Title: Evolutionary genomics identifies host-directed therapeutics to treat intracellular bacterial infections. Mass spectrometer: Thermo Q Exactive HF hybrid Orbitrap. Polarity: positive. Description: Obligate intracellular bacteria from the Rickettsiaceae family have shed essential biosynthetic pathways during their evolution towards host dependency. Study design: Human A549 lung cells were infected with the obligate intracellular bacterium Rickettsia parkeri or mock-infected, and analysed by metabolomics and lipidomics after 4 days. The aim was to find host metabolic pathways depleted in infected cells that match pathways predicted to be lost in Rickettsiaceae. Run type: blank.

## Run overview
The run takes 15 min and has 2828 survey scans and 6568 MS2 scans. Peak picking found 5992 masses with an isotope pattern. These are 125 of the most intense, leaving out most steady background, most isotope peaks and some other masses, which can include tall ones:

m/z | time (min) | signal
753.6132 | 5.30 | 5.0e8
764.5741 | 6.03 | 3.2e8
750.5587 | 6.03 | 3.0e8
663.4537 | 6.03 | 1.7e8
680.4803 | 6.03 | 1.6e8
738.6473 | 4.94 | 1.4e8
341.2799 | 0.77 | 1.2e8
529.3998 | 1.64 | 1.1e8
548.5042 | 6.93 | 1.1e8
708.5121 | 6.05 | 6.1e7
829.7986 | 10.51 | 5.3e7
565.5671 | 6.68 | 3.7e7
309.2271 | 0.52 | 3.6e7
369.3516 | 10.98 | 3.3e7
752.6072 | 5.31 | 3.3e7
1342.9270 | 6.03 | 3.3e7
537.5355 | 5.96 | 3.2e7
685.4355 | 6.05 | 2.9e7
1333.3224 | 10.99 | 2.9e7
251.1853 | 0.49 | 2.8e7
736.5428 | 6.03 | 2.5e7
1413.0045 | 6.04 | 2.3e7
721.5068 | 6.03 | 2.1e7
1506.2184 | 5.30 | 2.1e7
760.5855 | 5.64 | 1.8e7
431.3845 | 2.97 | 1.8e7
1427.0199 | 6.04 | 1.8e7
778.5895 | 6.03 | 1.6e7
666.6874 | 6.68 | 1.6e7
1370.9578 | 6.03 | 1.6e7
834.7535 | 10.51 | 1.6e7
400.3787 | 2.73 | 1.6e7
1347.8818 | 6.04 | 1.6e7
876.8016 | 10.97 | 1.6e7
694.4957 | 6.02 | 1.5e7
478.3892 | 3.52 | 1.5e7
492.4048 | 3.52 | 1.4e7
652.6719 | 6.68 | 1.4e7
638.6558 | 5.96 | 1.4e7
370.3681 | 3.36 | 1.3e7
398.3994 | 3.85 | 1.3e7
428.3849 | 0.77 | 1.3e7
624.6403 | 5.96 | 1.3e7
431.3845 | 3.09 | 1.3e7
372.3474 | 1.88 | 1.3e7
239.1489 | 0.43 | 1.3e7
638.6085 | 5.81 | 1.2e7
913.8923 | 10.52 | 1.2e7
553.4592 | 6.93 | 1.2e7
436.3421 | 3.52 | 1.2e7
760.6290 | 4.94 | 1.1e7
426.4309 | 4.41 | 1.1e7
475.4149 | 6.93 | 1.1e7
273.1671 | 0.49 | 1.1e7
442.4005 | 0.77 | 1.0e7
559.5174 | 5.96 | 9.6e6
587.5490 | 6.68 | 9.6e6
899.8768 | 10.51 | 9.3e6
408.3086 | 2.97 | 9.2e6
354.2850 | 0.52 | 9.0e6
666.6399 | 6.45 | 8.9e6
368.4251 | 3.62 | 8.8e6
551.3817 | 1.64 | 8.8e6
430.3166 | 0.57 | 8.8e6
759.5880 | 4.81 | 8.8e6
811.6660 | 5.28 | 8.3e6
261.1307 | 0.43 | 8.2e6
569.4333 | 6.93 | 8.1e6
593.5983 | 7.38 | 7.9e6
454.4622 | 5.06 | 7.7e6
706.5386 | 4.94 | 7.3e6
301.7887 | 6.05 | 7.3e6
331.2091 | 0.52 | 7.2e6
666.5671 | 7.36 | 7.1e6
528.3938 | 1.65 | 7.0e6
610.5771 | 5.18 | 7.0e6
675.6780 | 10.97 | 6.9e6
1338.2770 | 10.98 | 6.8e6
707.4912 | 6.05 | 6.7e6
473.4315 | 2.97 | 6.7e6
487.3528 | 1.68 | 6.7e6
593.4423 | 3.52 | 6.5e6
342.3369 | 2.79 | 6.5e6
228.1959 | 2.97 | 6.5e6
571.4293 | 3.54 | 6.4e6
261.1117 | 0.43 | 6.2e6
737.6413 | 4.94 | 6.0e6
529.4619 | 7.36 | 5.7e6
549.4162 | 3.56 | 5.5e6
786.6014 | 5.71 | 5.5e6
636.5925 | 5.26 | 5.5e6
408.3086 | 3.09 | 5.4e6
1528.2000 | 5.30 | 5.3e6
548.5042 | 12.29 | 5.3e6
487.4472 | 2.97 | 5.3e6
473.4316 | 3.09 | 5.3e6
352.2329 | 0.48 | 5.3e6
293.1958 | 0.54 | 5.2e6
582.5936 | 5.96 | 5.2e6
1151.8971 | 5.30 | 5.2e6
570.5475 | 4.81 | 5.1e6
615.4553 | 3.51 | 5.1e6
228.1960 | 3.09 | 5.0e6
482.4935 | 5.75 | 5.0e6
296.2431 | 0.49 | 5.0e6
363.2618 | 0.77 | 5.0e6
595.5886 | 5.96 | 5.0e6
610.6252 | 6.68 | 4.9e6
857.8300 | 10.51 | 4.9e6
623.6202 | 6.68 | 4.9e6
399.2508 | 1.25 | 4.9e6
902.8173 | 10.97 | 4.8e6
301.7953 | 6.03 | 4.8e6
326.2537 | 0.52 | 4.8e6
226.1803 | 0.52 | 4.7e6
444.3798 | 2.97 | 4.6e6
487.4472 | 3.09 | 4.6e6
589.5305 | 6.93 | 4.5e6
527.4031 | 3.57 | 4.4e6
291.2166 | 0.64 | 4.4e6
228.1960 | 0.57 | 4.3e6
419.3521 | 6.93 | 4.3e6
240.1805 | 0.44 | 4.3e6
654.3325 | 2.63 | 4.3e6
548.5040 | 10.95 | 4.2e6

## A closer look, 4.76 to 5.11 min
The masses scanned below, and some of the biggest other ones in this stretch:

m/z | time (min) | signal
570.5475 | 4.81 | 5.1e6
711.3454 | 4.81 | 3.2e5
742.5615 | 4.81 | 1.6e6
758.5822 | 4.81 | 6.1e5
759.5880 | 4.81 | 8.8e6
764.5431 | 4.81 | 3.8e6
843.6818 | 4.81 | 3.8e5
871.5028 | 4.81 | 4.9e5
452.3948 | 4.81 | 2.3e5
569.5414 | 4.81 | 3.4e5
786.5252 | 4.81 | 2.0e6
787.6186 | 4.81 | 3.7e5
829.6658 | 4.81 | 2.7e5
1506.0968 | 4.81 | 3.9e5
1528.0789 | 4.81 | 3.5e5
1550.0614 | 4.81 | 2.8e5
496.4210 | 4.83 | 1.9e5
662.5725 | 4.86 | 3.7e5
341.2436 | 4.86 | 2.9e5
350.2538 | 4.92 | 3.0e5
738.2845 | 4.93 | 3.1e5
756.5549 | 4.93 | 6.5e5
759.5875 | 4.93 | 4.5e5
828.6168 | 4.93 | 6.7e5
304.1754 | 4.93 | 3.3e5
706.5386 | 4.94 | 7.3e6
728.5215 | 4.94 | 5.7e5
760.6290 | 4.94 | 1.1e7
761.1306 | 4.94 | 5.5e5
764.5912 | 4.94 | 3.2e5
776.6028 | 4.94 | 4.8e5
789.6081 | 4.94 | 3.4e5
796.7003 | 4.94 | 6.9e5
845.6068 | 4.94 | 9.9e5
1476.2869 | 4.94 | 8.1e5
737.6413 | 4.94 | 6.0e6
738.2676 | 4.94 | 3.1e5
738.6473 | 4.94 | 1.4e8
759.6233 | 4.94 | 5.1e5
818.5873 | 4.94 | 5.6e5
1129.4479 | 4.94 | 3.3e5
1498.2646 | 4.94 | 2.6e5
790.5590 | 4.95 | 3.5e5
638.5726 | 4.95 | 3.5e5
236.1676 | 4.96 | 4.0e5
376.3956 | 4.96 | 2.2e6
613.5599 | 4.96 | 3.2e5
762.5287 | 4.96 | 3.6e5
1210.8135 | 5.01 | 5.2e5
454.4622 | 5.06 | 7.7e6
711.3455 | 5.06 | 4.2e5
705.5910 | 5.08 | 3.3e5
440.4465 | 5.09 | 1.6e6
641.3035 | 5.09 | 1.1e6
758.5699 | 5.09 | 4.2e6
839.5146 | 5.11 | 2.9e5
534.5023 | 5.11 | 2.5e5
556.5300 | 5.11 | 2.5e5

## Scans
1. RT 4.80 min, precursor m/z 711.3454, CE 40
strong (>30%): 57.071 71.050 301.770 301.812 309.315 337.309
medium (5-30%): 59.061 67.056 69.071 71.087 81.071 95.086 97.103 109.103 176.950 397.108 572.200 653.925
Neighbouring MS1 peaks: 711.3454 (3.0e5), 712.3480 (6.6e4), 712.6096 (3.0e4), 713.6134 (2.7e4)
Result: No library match. No confident formula. Fragments with one fitting formula: 95.086 C7H11+, 81.071 C6H9+, 69.071 C5H9+.

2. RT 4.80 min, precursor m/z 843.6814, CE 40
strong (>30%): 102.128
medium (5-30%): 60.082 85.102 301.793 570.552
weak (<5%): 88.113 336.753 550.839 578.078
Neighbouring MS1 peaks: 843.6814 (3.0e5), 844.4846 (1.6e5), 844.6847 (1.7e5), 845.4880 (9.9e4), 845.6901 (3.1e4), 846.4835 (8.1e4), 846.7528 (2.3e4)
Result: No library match. No confident formula. Fragments with one fitting formula: 102.128 C6H16N+, 85.102 C6H13+, 60.082 C3H10N+.

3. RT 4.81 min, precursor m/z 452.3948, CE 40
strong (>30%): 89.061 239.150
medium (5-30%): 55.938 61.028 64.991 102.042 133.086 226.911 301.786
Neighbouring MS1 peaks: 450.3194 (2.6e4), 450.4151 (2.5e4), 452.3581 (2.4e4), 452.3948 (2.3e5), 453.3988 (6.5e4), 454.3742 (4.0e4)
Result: C24H54NO6+; most likely C24H50O6 as [M+NH4]+. No structure assigned. Estimated probability 0.90.
Structure candidates for C24H50O6 [M+NH4]+, most likely first: CCCCCCCCCCCCCCOCCOCCOCCOCCOCCO: 0.51; something else: 0.49
Assigned peaks: 61.028 C2H5O2+; 239.150 C10H23O6+

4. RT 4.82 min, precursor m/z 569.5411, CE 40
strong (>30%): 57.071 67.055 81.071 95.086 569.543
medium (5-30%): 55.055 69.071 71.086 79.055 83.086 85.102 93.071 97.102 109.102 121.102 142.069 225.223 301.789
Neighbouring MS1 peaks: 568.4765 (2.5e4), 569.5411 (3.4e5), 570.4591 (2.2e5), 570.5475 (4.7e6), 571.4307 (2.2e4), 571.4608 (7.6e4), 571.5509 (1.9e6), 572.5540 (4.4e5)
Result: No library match. No confident formula. Fragments with one fitting formula: 121.102 C9H13+, 109.102 C8H13+, 97.102 C7H13+, 95.086 C7H11+, 93.071 C7H9+, 85.102 C6H13+, 83.086 C6H11+, 81.071 C6H9+, 79.055 C6H7+, 71.086 C5H11+, 69.071 C5H9+, 67.055 C5H7+, 55.055 C4H7+.

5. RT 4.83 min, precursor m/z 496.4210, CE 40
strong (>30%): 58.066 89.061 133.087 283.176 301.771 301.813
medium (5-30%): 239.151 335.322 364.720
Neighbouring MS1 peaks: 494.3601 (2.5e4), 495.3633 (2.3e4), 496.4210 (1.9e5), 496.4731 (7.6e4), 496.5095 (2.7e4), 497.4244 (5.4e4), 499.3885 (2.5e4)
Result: Ion formula probably C26H58NO7+. Estimated probability 0.74.
Assigned peaks: 239.151 C10H23O6+; 283.176 C12H27O7+

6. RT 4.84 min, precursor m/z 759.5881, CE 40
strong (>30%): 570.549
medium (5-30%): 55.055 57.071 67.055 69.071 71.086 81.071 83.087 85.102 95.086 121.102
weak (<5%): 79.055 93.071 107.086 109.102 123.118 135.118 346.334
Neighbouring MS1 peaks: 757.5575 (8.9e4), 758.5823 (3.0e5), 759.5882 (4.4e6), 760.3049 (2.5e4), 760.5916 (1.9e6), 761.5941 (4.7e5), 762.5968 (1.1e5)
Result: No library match. Formula candidates: C45H79N2O7+, score 0.47. Fragments with one fitting formula: 121.102 C9H13+, 95.086 C7H11+, 83.087 C6H11+, 81.071 C6H9+, 71.086 C5H11+, 69.071 C5H9+, 67.055 C5H7+, 57.071 C4H9+.

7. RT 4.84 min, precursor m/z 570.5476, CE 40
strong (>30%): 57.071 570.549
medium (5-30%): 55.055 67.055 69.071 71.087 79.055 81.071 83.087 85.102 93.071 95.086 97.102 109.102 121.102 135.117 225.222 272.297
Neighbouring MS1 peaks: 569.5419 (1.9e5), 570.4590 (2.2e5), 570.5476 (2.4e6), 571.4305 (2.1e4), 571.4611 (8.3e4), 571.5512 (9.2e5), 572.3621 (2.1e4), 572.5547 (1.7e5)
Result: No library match. No confident formula. Fragments with one fitting formula: 121.102 C9H13+, 109.102 C8H13+, 95.086 C7H11+, 93.071 C7H9+, 83.087 C6H11+, 81.071 C6H9+, 79.055 C6H7+, 69.071 C5H9+, 67.055 C5H7+.

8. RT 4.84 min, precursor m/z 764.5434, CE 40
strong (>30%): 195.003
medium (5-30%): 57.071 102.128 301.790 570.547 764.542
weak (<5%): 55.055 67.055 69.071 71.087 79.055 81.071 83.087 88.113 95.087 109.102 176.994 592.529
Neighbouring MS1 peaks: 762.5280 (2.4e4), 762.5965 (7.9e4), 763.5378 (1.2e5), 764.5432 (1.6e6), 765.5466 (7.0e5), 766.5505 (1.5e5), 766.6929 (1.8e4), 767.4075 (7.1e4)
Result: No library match. No confident formula. Fragments with one fitting formula: 102.128 C6H16N+, 57.071 C4H9+.

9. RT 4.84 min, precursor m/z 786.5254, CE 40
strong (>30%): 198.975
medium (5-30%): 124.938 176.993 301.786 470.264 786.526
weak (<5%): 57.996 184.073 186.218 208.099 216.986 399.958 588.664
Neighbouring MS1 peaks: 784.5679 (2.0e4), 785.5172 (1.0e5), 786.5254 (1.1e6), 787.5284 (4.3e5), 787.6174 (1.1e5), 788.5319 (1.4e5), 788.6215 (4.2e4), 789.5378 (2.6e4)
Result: Ion formula probably C42H77NO10P+. This scan alone may not settle the call.

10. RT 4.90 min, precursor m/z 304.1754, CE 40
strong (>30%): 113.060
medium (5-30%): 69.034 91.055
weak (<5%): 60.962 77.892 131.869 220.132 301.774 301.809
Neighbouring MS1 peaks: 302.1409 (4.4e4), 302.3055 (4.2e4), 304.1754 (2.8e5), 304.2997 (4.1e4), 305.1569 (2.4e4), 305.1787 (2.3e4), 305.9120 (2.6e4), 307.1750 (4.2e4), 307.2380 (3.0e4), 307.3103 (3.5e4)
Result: Likely C=C(C)C(=O)OCCOCCOCCOC(=O)C(=C)C (C14H22O6, [M+NH4]+). Estimated probability 0.74. Likely class: Carboxylic acids and derivatives.
Structure candidates for C14H22O6 [M+NH4]+, most likely first: C=C(C)C(=O)OCCOCCOCCOC(=O)C(=C)C: 0.74; something else: 0.26
Assigned peaks: 69.034 C4H5O+; 91.055 C7H7+; 113.060 C6H9O2+

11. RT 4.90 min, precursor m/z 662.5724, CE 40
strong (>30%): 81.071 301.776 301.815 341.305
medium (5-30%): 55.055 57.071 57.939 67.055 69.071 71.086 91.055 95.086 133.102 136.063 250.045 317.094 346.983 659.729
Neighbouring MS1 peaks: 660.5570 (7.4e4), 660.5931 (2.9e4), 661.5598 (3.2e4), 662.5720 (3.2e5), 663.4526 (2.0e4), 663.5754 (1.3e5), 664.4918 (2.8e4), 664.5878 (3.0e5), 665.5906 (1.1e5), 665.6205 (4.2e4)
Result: Ion formula probably C41H76NO5+. The call may need more than this one scan.

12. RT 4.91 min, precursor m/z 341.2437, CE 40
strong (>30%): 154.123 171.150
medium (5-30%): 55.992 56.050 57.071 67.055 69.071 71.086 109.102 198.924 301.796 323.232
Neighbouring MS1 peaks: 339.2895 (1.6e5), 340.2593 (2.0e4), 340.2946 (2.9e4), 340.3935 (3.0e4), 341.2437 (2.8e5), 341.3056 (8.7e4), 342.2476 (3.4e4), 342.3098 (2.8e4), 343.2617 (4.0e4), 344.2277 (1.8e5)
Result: Composition C18H33N2O4+; not identified further. Estimated probability 0.95.
Assigned peaks: 56.050 C3H6N+; 57.071 C4H9+; 67.055 C5H7+; 69.071 C5H9+; 71.086 C5H11+; 109.102 C8H13+; 154.123 C9H16NO+; 171.150 C9H19N2O+

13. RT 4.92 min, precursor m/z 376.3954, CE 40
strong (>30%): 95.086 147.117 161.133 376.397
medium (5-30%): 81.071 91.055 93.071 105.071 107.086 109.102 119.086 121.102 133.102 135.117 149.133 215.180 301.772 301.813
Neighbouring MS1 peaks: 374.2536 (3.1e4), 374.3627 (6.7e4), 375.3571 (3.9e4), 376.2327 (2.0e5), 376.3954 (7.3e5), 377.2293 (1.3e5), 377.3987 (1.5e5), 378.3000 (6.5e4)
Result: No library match. No confident formula. Fragments with one fitting formula: 161.133 C12H17+, 149.133 C11H17+, 147.117 C11H15+, 133.102 C10H13+, 121.102 C9H13+, 119.086 C9H11+, 109.102 C8H13+, 107.086 C8H11+, 105.071 C8H9+, 95.086 C7H11+, 93.071 C7H9+, 91.055 C7H7+, 81.071 C6H9+. Commonly read as 91.055 (benzyl or tropylium), though other structures fit.

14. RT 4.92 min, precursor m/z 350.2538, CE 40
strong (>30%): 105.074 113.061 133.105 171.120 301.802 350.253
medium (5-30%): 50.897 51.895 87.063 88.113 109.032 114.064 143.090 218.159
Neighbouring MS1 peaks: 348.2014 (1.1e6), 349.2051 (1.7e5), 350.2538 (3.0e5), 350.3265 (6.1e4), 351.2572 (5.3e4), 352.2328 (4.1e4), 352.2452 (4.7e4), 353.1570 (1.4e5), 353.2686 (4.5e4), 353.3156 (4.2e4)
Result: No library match. No confident formula. Fragments with one fitting formula: 113.061 C6H9O2+, 88.113 C5H14N+.

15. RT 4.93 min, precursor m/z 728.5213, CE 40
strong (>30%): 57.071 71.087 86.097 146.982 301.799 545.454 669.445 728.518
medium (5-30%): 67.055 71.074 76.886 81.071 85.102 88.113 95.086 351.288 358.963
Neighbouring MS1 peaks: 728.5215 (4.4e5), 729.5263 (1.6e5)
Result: C38H76NNaO8P+; most likely C38H76NO8P as [M+Na]+. No structure assigned. Estimated probability 0.79.
Assigned peaks: 57.071 C4H9+; 67.055 C5H7+; 71.087 C5H11+; 81.071 C6H9+; 85.102 C6H13+; 86.097 C5H12N+; 88.113 C5H14N+; 95.086 C7H11+; 146.982 C2H5NaO4P+; 728.518 precursor

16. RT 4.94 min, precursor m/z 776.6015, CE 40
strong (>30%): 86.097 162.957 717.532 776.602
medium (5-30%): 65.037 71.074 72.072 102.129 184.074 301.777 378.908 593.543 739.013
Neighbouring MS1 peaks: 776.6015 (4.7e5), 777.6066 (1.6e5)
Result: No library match. No confident formula. Mass differences fit C3H9N to 717.532. Fragments with one fitting formula: 102.129 C6H16N+, 86.097 C5H12N+.

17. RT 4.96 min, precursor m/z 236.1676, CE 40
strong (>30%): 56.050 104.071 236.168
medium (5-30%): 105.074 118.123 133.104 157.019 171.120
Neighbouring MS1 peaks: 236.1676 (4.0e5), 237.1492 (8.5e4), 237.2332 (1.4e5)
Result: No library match. No confident formula. Fragments with one fitting formula: 118.123 C6H16NO+, 104.071 C4H10NO2+.

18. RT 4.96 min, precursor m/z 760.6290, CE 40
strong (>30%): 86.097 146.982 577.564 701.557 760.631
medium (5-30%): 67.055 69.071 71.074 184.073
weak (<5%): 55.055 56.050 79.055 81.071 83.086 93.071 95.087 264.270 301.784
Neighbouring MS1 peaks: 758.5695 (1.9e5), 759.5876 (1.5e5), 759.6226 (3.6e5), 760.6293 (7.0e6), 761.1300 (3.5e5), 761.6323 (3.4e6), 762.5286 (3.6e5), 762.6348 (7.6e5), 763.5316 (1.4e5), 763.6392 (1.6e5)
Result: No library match. No confident formula. Fragments with one fitting formula: 86.097 C5H12N+, 69.071 C5H9+.

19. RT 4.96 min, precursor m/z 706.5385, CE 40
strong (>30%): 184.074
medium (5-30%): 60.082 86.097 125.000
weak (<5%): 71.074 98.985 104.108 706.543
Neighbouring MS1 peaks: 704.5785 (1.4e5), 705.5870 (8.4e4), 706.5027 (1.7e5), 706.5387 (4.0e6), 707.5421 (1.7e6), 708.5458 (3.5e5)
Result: Comes out with scan 15, and together they fit one molecule, C38H76NO8P, as [M+Na]+ there and [M+H]+ here. Level 3: PC 30:0 | C38H76NO8P | [M+H]+.
Assigned peaks: 60.082 C3H10N+; 86.097 C5H12N+; 125.000 C2H6O4P+; 184.074 C5H15NO4P+; 706.543 precursor

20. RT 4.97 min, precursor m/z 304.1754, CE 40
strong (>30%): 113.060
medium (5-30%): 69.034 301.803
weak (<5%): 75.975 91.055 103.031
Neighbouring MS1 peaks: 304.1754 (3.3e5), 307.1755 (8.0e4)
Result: Likely C=C(C)C(=O)OCCOCCOCCOC(=O)C(=C)C (C14H22O6, [M+NH4]+). Estimated probability 0.74. Likely class: Carboxylic acids and derivatives.
Structure candidates for C14H22O6 [M+NH4]+, most likely first: C=C(C)C(=O)OCCOCCOCCOC(=O)C(=C)C: 0.74; something else: 0.26
Assigned peaks: 69.034 C4H5O+; 91.055 C7H7+; 113.060 C6H9O2+

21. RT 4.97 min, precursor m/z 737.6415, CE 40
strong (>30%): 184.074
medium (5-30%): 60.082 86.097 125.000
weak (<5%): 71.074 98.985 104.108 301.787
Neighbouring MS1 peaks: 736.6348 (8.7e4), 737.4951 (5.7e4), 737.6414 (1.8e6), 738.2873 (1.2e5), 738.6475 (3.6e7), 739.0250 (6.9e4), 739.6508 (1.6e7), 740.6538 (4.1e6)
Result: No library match. No confident formula. Fragments with one fitting formula: 86.097 C5H12N+, 60.082 C3H10N+.

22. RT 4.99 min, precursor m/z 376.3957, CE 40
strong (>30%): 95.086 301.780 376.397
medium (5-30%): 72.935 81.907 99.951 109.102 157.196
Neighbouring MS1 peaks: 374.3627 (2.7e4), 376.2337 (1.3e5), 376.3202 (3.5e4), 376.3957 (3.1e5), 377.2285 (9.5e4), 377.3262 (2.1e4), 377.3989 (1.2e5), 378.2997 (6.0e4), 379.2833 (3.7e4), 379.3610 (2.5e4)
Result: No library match. No confident formula. Fragments with one fitting formula: 157.196 C11H25+, 109.102 C8H13+, 95.086 C7H11+.

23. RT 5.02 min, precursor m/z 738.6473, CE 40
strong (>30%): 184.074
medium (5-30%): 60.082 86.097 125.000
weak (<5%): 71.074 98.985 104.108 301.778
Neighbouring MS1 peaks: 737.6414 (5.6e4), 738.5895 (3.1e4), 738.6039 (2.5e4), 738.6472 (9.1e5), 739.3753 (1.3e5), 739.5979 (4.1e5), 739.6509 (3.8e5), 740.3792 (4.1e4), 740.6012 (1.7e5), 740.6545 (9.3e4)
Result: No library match. No confident formula. Fragments with one fitting formula: 86.097 C5H12N+, 60.082 C3H10N+.

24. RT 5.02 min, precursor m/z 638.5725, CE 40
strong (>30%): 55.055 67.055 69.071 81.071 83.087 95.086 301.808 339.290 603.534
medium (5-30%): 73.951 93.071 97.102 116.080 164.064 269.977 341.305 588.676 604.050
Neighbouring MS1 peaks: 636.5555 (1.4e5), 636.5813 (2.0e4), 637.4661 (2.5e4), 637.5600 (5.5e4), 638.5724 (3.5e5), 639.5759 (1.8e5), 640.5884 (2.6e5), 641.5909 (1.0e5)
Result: Composition C39H76NO5+; not identified further.

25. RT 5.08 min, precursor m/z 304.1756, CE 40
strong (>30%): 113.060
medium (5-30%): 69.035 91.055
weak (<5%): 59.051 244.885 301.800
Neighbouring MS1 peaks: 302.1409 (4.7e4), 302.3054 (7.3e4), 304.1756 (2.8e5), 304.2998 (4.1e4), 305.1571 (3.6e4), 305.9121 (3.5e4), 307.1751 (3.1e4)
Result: Likely C=C(C)C(=O)OCCOCCOCCOC(=O)C(=C)C (C14H22O6, [M+NH4]+). Estimated probability 0.75. Likely class: Carboxylic acids and derivatives.
Structure candidates for C14H22O6 [M+NH4]+, most likely first: C=C(C)C(=O)OCCOCCOCCOC(=O)C(=C)C: 0.75; something else: 0.25
Assigned peaks: 69.035 C4H5O+; 91.055 C7H7+; 113.060 C6H9O2+

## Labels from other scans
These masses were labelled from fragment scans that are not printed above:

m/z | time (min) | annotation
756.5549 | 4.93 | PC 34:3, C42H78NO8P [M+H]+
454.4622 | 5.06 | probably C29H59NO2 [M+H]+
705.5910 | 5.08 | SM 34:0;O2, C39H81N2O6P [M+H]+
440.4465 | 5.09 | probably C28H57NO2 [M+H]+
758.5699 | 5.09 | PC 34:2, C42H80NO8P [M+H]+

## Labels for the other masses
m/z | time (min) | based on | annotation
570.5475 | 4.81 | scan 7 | unassigned
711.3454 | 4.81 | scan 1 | unassigned
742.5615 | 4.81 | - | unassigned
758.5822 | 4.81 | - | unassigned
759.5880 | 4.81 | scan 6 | unassigned
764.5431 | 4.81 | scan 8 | unassigned
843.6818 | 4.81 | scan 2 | unassigned
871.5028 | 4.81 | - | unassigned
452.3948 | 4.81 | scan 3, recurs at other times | probably C24H50O6 [M+NH4]+ (perhaps background, or a peak's tail)
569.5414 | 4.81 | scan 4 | unassigned
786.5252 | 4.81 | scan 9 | tentatively C42H77NO10P+
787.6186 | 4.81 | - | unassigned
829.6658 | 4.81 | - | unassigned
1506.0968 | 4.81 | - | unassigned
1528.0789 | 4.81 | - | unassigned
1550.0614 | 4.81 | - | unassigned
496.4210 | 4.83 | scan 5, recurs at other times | tentatively C26H58NO7+ (perhaps background, or a peak's tail)
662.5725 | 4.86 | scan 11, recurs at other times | tentatively C41H76NO5+ (perhaps background, or a peak's tail)
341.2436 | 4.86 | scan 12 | C18H33N2O4+
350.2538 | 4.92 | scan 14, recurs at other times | unassigned (perhaps background, or a peak's tail)
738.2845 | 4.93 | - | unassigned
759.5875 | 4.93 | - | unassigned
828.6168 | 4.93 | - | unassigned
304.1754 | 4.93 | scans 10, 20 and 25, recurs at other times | likely C=C(C)C(=O)OCCOCCOCCOC(=O)C(=C)C, C14H22O6 [M+NH4]+, usually a lab contaminant (perhaps background, or a peak's tail)
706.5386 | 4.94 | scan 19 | PC 30:0, C38H76NO8P [M+H]+
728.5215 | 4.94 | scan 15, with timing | probably [M+Na]+ of the molecule that gives 706.5386 (PC 30:0)
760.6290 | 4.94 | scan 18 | unassigned
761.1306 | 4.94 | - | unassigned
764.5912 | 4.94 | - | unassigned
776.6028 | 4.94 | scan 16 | unassigned
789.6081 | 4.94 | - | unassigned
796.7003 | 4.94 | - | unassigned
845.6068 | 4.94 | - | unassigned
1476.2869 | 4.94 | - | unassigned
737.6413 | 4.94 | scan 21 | unassigned
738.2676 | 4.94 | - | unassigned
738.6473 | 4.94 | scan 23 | unassigned
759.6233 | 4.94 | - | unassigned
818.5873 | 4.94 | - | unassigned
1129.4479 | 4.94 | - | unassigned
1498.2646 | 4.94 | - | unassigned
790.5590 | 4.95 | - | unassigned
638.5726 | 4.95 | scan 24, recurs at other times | probably C39H76NO5+ (perhaps background, or a peak's tail)
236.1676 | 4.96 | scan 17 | unassigned
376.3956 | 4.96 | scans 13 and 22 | unassigned
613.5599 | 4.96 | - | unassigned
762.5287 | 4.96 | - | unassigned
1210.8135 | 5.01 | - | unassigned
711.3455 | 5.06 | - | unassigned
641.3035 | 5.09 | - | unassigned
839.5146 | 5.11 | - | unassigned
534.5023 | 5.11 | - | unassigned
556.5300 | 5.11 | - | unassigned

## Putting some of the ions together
- At 4.94 min, 2 masses probably come from one molecule, PC 30:0 (C38H76NO8P): 706.5386 [M+H]+ and 728.5215 [M+Na]+.